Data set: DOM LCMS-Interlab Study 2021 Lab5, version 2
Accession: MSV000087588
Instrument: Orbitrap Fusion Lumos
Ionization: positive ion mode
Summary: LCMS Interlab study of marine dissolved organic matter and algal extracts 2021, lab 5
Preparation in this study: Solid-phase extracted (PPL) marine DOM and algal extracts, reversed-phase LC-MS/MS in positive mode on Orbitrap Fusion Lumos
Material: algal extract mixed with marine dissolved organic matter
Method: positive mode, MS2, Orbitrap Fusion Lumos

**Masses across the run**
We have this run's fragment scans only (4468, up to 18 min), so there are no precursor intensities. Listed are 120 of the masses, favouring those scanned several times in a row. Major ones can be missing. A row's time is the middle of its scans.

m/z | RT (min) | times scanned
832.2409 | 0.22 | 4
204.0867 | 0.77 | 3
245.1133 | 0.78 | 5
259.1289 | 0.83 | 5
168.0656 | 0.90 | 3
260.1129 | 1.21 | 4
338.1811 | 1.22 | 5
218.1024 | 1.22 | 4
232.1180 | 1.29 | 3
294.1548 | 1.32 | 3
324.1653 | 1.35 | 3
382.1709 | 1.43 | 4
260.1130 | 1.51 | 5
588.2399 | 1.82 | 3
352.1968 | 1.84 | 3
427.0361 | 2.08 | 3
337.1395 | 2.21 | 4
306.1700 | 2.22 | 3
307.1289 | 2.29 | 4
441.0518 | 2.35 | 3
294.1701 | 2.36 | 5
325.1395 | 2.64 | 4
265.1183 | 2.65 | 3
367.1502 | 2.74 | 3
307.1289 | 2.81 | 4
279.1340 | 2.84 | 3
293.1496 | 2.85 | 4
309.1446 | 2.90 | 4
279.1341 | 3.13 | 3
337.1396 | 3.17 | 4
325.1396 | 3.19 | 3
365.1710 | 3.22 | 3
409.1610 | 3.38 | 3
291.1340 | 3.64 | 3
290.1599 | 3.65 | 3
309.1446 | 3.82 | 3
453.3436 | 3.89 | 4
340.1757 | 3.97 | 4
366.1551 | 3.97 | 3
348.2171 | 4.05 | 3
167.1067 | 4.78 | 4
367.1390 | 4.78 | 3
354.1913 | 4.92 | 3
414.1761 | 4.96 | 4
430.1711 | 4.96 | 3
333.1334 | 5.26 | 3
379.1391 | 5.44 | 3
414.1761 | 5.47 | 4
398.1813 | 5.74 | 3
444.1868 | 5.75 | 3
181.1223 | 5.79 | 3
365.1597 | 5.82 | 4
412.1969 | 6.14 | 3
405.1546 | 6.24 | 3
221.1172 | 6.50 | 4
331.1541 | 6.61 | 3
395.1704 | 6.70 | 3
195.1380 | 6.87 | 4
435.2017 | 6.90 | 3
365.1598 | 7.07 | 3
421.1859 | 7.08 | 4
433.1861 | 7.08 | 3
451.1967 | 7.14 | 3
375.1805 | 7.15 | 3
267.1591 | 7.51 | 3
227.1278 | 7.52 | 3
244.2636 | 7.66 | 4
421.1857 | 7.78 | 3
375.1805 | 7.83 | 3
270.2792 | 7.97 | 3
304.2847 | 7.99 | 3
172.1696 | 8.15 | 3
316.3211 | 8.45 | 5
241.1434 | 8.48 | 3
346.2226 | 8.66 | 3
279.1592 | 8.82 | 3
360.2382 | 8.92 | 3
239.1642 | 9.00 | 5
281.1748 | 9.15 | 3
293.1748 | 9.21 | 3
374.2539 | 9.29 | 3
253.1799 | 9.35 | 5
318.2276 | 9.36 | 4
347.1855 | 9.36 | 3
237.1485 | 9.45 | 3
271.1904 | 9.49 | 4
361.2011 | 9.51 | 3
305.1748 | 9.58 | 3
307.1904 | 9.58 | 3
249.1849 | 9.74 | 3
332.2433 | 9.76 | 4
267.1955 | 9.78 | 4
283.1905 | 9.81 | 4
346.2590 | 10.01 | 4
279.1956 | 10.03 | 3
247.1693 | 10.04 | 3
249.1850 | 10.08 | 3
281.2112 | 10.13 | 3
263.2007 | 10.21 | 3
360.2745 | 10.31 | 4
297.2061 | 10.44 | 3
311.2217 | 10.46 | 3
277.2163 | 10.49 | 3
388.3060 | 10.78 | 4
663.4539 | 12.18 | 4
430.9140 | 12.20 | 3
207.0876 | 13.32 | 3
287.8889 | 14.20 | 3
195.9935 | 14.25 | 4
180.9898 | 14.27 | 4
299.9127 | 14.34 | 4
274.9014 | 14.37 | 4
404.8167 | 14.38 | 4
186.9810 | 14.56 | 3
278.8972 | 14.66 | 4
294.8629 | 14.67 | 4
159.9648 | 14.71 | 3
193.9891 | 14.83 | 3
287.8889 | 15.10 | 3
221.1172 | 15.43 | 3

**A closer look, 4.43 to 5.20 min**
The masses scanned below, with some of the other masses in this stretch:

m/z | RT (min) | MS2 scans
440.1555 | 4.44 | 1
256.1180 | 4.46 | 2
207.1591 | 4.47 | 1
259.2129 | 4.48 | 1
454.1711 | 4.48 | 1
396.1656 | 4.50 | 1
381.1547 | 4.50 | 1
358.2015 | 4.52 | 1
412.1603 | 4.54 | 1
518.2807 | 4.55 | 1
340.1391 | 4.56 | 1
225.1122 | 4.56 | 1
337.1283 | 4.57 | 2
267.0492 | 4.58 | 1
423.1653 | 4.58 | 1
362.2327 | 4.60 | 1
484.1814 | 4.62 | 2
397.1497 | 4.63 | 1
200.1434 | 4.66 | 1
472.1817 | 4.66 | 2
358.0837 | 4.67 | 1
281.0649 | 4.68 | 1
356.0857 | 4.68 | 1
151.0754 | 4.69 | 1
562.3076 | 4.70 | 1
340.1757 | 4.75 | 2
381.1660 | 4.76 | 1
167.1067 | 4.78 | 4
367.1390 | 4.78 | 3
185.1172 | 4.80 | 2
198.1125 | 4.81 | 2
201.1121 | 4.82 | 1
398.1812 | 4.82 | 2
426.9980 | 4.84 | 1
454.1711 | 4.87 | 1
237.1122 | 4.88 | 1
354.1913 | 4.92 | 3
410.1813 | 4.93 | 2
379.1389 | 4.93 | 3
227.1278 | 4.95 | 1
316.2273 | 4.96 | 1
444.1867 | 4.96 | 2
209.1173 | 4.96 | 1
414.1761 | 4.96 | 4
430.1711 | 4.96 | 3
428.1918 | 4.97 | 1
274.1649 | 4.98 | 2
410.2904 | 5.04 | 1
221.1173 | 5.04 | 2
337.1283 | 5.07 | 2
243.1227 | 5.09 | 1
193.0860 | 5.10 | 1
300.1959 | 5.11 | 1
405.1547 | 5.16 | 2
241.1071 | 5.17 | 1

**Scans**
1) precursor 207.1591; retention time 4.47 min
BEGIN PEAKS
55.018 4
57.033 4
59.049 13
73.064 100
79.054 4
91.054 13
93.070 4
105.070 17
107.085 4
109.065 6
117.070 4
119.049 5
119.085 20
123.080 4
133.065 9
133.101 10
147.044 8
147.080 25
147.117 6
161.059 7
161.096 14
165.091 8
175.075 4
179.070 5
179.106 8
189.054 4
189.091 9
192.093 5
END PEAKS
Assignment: C10H23O4+; most likely C10H22O4 as [M+H]+. No structure assigned. (p = 0.93). Class: Organooxygen compounds.
Annotated peaks:
- 55.018 C3H3O+
- 59.049 C3H7O+
- 73.064 C4H9O+
- 79.054 C6H7+
- 91.054 C7H7+
- 93.070 C7H9+
- 105.070 C8H9+
- 107.085 C8H11+
- 109.065 C7H9O+
- 119.085 C9H11+
- 123.080 C8H11O+
Structure candidates for C10H22O4 [M+H]+, most likely first:
- COCC(C)OCC(C)OCC(C)O 23%
- 2-[2-(2-methoxypropoxy)propoxy]propan-1-ol, COC(C)COC(C)COC(C)CO 3%
- other 74%

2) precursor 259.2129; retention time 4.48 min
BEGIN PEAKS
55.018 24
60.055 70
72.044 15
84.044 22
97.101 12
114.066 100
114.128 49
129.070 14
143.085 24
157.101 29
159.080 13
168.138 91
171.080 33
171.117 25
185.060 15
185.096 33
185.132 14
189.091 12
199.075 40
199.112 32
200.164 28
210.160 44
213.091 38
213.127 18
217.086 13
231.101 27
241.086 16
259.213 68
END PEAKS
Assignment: C12H27N4O2+; most likely C12H26N4O2 as [M+H]+. No structure assigned. (p = 0.72). Class: Carboxylic acids and derivatives.
Annotated peaks:
- 55.018 C3H3O+
- 72.044 C3H6NO+
- 84.044 C4H6NO+
- 97.101 C7H13+
- 114.066 C4H8N3O+
- 114.128 C7H16N+
- 129.070 C10H9+
- 168.138 C10H18NO+ (C2H9N3O lost)
- 200.164 C11H22NO2+ (CH5N3 lost)
- 210.160 C11H20N3O+
- 259.213 precursor

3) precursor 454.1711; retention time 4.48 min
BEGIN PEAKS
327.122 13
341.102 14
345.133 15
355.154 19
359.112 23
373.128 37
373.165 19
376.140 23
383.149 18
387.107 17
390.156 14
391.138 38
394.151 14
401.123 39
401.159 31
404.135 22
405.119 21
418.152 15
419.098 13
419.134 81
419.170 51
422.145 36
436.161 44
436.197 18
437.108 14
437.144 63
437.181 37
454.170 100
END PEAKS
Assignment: The ion is C21H28NO10+.

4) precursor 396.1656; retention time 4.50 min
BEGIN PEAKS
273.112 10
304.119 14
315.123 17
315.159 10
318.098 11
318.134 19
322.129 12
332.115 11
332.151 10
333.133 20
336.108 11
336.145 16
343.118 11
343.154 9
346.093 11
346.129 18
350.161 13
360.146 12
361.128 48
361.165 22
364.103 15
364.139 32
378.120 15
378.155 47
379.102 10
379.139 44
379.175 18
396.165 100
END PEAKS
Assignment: The ion is C19H26NO8+.

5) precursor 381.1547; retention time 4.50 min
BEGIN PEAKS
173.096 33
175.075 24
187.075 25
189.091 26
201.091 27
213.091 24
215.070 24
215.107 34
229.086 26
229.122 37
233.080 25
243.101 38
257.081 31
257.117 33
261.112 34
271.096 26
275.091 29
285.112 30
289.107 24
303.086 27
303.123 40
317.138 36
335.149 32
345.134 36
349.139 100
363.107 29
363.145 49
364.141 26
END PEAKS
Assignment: C19H25O8+; most likely C19H24O8 as [M+H]+. No structure assigned. (p = 0.94).
Annotated peaks:
- 173.096 C12H13O+
- 175.075 C11H11O2+
- 187.075 C12H11O2+
- 189.091 C12H13O2+
- 201.091 C13H13O2+
- 213.091 C14H13O2+
- 215.070 C13H11O3+
- 215.107 C14H15O2+
- 229.086 C14H13O3+
- 229.122 C15H17O2+
- 233.080 C13H13O4+
- 243.101 C15H15O3+
- 257.117 C16H17O3+
- 261.112 C15H17O4+
- 271.096 C16H15O4+
- 275.091 C15H15O5+
- 285.112 C17H17O4+
- 289.107 C16H17O5+ (C3H8O3 lost)
- 303.086 C16H15O6+
- 303.123 C17H19O5+ (C2H6O3 lost)
- 317.138 C18H21O5+ (CH2O2 + H2O lost)

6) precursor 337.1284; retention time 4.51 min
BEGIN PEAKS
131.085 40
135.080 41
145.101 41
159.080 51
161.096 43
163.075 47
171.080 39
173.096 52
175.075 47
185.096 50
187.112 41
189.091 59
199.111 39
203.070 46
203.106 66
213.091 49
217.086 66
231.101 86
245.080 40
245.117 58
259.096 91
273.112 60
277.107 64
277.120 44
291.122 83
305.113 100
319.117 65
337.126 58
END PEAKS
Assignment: The ion is C17H21O7+. (p = 0.99).
Annotated peaks:
- 131.085 C10H11+
- 135.080 C9H11O+
- 145.101 C11H13+
- 159.080 C11H11O+
- 161.096 C11H13O+
- 163.075 C10H11O2+
- 171.080 C12H11O+
- 173.096 C12H13O+
- 175.075 C11H11O2+
- 185.096 C13H13O+
- 187.112 C13H15O+
- 189.091 C12H13O2+
- 199.111 C14H15O+
- 203.070 C12H11O3+
- 203.106 C13H15O2+
- 213.091 C14H13O2+
- 217.086 C13H13O3+
- 231.101 C14H15O3+
- 245.080 C14H13O4+ (C3H8O3 lost)
- 245.117 C15H17O3+ (C2H4O4 lost)
- 259.096 C15H15O4+ (C2H6O3 lost)
- 273.112 C16H17O4+ (CH2O2 + H2O lost)
- 277.107 C15H17O5+ (C2H4O2 lost)
- 291.122 C16H19O5+ (CH2O2 lost)
- 319.117 C17H19O6+ (H2O lost)
- 337.126 precursor

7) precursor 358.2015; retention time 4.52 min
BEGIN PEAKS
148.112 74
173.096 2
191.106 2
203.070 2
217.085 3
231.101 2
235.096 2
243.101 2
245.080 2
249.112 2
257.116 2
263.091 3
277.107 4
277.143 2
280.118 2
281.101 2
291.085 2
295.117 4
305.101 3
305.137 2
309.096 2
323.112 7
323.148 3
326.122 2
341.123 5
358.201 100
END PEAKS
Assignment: Low-mass fragments fit 148.112 C10H14N+. Candidate ion formulas, none certain: C21H28NO4+, score 0.25. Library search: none.

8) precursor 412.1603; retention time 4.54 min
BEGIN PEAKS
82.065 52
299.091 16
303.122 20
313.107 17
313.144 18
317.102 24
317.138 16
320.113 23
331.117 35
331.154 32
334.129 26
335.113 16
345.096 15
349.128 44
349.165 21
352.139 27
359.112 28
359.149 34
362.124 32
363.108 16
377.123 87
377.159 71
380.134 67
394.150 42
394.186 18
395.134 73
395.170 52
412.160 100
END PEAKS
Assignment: Ion formula probably C19H26NO9+. (p = 0.76).
Annotated peaks:
- 82.065 C5H8N+
- 299.091 C17H15O5+
- 303.122 C17H19O5+
- 313.107 C18H17O5+
- 317.102 C17H17O6+
- 317.138 C18H21O5+ (CH5NO4 lost)
- 320.113 C16H18NO6+ (C3H8O3 lost)
- 331.117 C18H19O6+
- 334.129 C17H20NO6+ (C2H6O3 lost)
- 345.096 C18H17O7+
- 349.128 C18H21O7+ (CH5NO2 lost)
- 359.112 C19H19O7+ (2 H2O + NH3 lost)
- 377.123 C19H21O8+ (H2O + NH3 lost)
- 380.134 C18H22NO8+ (CH4O lost)
- 395.134 C19H23O9+ (NH3 lost)
- 412.160 precursor

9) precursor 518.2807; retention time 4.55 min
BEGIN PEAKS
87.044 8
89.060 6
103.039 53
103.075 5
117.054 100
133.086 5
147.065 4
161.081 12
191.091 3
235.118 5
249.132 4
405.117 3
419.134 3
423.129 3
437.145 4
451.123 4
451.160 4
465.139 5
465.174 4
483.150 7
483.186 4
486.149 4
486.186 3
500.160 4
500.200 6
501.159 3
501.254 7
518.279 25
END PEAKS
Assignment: Tentatively COC(=O)COCCOCCOCCOCCOCCOCCOCCOCCOCC(=O)O or a related isomer (C21H40O13, [M+NH4]+). (p = 0.51). Class: Carboxylic acids and derivatives.
Annotated peaks:
- 87.044 C4H7O2+
- 89.060 C4H9O2+
- 103.039 C4H7O3+
- 103.075 C5H11O2+
- 117.054 C5H9O3+
- 133.086 C6H13O3+
- 147.065 C6H11O4+
- 161.081 C7H13O4+
- 235.118 C10H19O6+
- 249.132 C11H21O6+
- 501.254 C21H41O13+ (NH3 lost)
- 518.279 precursor
Structure candidates for C21H40O13 [M+NH4]+, most likely first:
- COC(=O)COCCOCCOCCOCCOCCOCCOCCOCCOCC(=O)O 35%
- other 65%

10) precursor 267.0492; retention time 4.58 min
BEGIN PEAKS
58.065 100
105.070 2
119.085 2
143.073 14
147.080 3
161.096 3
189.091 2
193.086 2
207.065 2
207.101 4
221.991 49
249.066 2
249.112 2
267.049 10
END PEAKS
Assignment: Tentatively 5-Bromo-DMT, CN(C)CCc1c[nH]c2ccc(Br)cc12 or a related isomer (C12H15BrN2, [M+H]+). (p = 0.51). Class: Indoles and derivatives.
Annotated peaks:
- 58.065 C3H8N+
- 143.073 C10H9N+•
- 221.991 C10H9BrN+ (C2H7N lost)
- 267.049 precursor
Structure candidates for C12H15BrN2 [M+H]+, most likely first:
- 5-Bromo-DMT, CN(C)CCc1c[nH]c2ccc(Br)cc12 35%
- 2-(6-bromo-1H-indol-3-yl)-N,N-dimethylethanamine, CN(C)CCc1c[nH]c2cc(Br)ccc12 5%
- other 60%

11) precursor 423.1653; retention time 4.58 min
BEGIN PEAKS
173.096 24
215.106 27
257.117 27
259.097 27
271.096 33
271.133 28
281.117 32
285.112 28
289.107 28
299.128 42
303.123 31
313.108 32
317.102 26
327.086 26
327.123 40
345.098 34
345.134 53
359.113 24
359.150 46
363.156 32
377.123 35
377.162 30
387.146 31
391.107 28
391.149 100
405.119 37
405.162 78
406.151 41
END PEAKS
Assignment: Neutral losses: C2H6O to 377.123. No formula scored well. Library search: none.

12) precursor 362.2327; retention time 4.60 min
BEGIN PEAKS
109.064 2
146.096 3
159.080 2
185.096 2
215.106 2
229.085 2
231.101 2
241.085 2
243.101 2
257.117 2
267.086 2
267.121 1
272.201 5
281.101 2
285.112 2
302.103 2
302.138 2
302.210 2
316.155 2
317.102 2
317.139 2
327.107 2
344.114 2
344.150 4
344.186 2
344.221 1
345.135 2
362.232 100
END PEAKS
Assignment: Ion formula probably C21H32NO4+.

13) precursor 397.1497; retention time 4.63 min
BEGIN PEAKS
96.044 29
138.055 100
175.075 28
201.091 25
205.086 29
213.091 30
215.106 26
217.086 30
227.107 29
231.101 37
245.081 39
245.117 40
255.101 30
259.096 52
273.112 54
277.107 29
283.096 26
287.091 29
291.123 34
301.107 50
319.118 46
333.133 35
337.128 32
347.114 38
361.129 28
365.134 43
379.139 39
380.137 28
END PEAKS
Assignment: C19H25O9+; most likely C19H24O9 as [M+H]+. No structure assigned. (p = 0.93).
Annotated peaks:
- 175.075 C11H11O2+
- 201.091 C13H13O2+
- 205.086 C12H13O3+
- 213.091 C14H13O2+
- 215.106 C14H15O2+
- 217.086 C13H13O3+
- 227.107 C15H15O2+
- 231.101 C14H15O3+
- 245.081 C14H13O4+
- 245.117 C15H17O3+
- 255.101 C16H15O3+
- 259.096 C15H15O4+
- 273.112 C16H17O4+
- 277.107 C15H17O5+
- 283.096 C17H15O4+
- 287.091 C16H15O5+
- 291.123 C16H19O5+
- 301.107 C17H17O5+
- 319.118 C17H19O6+ (C2H6O3 lost)
- 333.133 C18H21O6+ (CH2O2 + H2O lost)
- 337.128 C17H21O7+ (C2H4O2 lost)

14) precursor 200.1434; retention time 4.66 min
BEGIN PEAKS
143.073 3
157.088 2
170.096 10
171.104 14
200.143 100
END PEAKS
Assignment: C14H18N+; most likely C14H17N as [M+H]+. No structure assigned. (p = 0.97). Class: Quinolines and derivatives.
Annotated peaks:
- 143.073 C10H9N+•
- 157.088 C11H11N+•
- 170.096 C12H12N+ (C2H6 lost)
- 171.104 C12H13N+•
- 200.143 precursor

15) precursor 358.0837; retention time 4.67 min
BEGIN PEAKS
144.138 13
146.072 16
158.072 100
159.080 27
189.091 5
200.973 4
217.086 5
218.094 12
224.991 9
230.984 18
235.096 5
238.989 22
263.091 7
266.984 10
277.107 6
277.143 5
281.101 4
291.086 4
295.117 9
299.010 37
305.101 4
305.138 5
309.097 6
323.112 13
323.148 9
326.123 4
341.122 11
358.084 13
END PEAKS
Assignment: Likely calcium adduct ion: CaC10H24NO8S+. (p = 0.54)

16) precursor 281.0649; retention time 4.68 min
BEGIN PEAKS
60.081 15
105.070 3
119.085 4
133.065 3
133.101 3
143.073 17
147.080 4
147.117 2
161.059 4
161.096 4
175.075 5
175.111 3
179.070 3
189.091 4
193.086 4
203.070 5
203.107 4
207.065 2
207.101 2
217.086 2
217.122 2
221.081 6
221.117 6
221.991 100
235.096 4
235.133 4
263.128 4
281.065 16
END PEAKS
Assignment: The ion is C13H18BrN2+. (p = 0.99).
Annotated peaks:
- 60.081 C3H10N+
- 143.073 C10H9N+•
- 221.991 C10H9BrN+ (C3H9N lost)
- 281.065 precursor
Structure candidates for C13H18BrN2 [M]+, most likely first:
- 2-(5-bromo-1H-indol-3-yl)ethyl-trimethylazanium, C[N+](C)(C)CCc1c[nH]c2ccc(Br)cc12 7%
- C[N+](C)(C)CCc1c[nH]c2cc(Br)ccc12 (in silico) 6%
- other 87%

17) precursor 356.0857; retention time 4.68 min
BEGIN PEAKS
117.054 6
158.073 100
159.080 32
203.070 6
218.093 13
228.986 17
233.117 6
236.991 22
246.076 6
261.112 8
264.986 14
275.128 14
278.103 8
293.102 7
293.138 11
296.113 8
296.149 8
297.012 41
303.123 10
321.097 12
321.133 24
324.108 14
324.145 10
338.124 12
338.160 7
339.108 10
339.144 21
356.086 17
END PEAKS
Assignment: Likely calcium adduct ion: CaC10H22NO10+. (p = 0.64)

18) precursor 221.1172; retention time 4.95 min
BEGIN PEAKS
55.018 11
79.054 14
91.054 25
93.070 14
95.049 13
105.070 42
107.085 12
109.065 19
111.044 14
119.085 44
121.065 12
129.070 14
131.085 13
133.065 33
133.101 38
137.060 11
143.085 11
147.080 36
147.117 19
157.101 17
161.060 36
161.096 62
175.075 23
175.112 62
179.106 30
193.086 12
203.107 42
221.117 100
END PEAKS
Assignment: Level 3: related to the [M+H]+ ion of Terrecyclic Acid, C=C1C(=O)CC2C3CCC(C(=O)O)C12CC3(C)C, with -C2H4 (-28.0313 Da). Formula C13H16O3, [M+H]+. The link is tentative.
Annotated peaks:
- 79.054 C6H7+
- 91.054 C7H7+
- 93.070 C7H9+
- 95.049 C6H7O+
- 105.070 C8H9+
- 107.085 C8H11+
- 109.065 C7H9O+
- 119.085 C9H11+
- 129.070 C10H9+ (C3H8O3 lost)
- 131.085 C10H11+ (C3H6O3 lost)
- 133.065 C9H9O+ (C4H8O2 lost)
- 133.101 C10H13+ (C3H4O3 lost)
- 137.060 C8H9O2+ (C5H8O lost)
- 143.085 C11H11+ (C2H6O3 lost)
- 147.080 C10H11O+ (C3H6O2 lost)
- 147.117 C11H15+ (C2H2O3 lost)
- 157.101 C12H13+ (CH2O2 + H2O lost)
- 161.096 C11H13O+ (C2H4O2 lost)
- 175.075 C11H11O2+ (C2H6O lost)
- 175.112 C12H15O+ (CH2O2 lost)
- 179.106 C11H15O2+ (C2H2O lost)
- 193.086 C11H13O3+ (C2H4 lost)
- 203.107 C13H15O2+ (H2O lost)
- 221.117 precursor

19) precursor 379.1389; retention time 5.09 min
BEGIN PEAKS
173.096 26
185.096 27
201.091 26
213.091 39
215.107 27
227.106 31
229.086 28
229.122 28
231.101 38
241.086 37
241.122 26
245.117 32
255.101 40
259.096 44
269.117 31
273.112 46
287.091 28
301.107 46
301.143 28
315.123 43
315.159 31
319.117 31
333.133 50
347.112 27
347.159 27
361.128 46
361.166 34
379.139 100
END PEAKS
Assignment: The ion is C19H23O8+. (p = 1.00).
Annotated peaks:
- 173.096 C12H13O+
- 185.096 C13H13O+
- 201.091 C13H13O2+
- 213.091 C14H13O2+
- 215.107 C14H15O2+
- 227.106 C15H15O2+
- 229.086 C14H13O3+
- 229.122 C15H17O2+
- 231.101 C14H15O3+
- 241.086 C15H13O3+
- 241.122 C16H17O2+
- 245.117 C15H17O3+
- 255.101 C16H15O3+
- 259.096 C15H15O4+
- 269.117 C17H17O3+
- 273.112 C16H17O4+
- 287.091 C16H15O5+ (C3H8O3 lost)
- 301.107 C17H17O5+ (C2H6O3 lost)
- 301.143 C18H21O4+ (CH2O4 lost)
- 315.123 C18H19O5+ (CH2O2 + H2O lost)
- 319.117 C17H19O6+ (C2H4O2 lost)
- 333.133 C18H21O6+ (CH2O2 lost)
- 347.112 C18H19O7+ (CH4O lost)
- 361.128 C19H21O7+ (H2O lost)
- 379.139 precursor

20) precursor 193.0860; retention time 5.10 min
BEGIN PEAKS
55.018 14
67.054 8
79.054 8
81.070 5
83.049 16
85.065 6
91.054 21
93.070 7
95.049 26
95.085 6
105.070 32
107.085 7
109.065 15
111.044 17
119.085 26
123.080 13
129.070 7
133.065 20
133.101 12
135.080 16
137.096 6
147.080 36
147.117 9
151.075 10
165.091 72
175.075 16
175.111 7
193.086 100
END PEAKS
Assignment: The ion is C11H13O3+. (p = 1.00).
Annotated peaks:
- 55.018 C3H3O+
- 67.054 C5H7+
- 79.054 C6H7+
- 81.070 C6H9+
- 83.049 C5H7O+
- 85.065 C5H9O+
- 91.054 C7H7+
- 93.070 C7H9+
- 95.049 C6H7O+ (C5H6O2 lost)
- 95.085 C7H11+ (C4H2O3 lost)
- 105.070 C8H9+ (C3H4O3 lost)
- 107.085 C8H11+ (C3H2O3 lost)
- 109.065 C7H9O+ (C4H4O2 lost)
- 111.044 C6H7O2+ (C5H6O lost)
- 119.085 C9H11+ (C2H2O3 lost)
- 123.080 C8H11O+ (C3H2O2 lost)
- 129.070 C10H9+ (CH2O2 + H2O lost)
- 133.065 C9H9O+ (C2H4O2 lost)
- 135.080 C9H11O+ (C2H2O2 lost)
- 137.096 C9H13O+ (C2O2 lost)
- 147.080 C10H11O+ (CH2O2 lost)
- 151.075 C9H11O2+ (C2H2O lost)
- 165.091 C10H13O2+ (CO lost)
- 175.075 C11H11O2+ (H2O lost)
- 193.086 precursor

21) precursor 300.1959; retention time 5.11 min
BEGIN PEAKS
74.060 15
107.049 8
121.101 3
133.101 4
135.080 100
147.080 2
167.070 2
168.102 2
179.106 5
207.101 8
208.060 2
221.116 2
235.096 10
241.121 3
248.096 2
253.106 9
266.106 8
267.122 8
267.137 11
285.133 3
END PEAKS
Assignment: C19H26NO2+; most likely C19H25NO2 as [M+H]+. No structure assigned. (p = 0.96).
Annotated peaks:
- 74.060 C3H8NO+
- 107.049 C7H7O+
- 133.101 C10H13+
- 135.080 C9H11O+
- 179.106 C11H15O2+

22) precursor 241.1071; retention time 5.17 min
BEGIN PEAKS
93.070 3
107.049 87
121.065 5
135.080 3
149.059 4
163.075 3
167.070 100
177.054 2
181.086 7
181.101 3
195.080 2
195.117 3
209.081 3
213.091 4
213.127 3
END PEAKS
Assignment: C12H17O5+; most likely C12H16O5 as [M+H]+. No structure assigned. (p = 0.86).
Annotated peaks:
- 107.049 C7H7O+
- 121.065 C8H9O+
- 167.070 C9H11O3+ (C3H6O2 lost)
- 181.086 C10H13O3+ (C2H4O2 lost)
Structure candidates for C12H16O5 [M+H]+, most likely first:
- methyl 3-[5-(3-methoxy-3-oxopropyl)furan-2-yl]propanoate, COC(=O)CCc1ccc(CCC(=O)OC)o1 10%
- other 90%

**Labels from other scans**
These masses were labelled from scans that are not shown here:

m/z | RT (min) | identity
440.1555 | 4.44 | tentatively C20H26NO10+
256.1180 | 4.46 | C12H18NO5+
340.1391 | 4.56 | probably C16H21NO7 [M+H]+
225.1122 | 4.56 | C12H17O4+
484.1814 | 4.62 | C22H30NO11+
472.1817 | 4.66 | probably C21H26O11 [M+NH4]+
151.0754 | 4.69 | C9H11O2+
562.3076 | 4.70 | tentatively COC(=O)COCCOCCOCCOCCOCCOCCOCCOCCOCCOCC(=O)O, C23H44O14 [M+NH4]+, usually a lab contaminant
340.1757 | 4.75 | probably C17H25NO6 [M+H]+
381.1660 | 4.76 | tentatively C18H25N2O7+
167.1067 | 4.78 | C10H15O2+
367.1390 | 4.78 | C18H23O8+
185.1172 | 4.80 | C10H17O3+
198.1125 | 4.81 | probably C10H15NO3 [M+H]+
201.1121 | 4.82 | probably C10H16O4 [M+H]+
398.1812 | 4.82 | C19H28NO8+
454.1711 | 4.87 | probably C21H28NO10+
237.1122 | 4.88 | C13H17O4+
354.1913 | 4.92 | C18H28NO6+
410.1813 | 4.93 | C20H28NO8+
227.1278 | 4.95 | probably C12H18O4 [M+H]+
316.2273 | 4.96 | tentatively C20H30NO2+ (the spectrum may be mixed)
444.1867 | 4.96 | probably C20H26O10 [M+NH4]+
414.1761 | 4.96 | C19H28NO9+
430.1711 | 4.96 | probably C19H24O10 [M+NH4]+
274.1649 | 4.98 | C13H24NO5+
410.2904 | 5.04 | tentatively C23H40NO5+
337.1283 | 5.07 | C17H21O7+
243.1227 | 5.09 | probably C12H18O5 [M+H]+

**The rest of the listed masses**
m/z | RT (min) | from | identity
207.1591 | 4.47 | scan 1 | probably C10H22O4 [M+H]+
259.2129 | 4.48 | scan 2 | probably C12H26N4O2 [M+H]+
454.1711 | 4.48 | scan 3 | probably C21H28NO10+
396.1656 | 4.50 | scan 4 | probably C19H26NO8+
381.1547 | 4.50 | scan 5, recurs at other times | probably C19H24O8 [M+H]+ (perhaps background, or a peak's tail)
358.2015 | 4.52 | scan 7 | unknown
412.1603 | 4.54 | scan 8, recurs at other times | tentatively C19H26NO9+ (perhaps background, or a peak's tail)
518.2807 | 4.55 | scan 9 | tentatively COC(=O)COCCOCCOCCOCCOCCOCCOCCOCCOCC(=O)O or an isomer, C21H40O13 [M+NH4]+, usually a lab contaminant
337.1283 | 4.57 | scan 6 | C17H21O7+
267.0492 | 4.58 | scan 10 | tentatively 5-Bromo-DMT or an isomer, C12H15BrN2 [M+H]+
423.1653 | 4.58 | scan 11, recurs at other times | unknown (perhaps background, or a peak's tail)
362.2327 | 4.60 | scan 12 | tentatively C21H32NO4+
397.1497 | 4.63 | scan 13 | probably C19H24O9 [M+H]+
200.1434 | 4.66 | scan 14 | probably C14H17N [M+H]+
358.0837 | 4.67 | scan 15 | probably a calcium adduct ion
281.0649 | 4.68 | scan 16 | C13H18BrN2+
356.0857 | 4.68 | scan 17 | probably a calcium adduct ion
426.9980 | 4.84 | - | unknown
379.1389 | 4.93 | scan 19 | C19H23O8+
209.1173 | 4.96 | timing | probably [M+H-H2O]+ of the molecule that gives 227.1278 (C12H18O4)
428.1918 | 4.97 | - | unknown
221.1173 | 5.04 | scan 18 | probably C13H16O3 [M+H]+
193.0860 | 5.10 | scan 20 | C11H13O3+
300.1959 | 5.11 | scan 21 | probably C19H25NO2 [M+H]+
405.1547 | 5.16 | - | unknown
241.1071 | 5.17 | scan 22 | probably C12H16O5 [M+H]+

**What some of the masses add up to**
- At 4.95 min, 2 masses probably come from one molecule, C12H18O4: 227.1278 [M+H]+ and 209.1173 [M+H-H2O]+.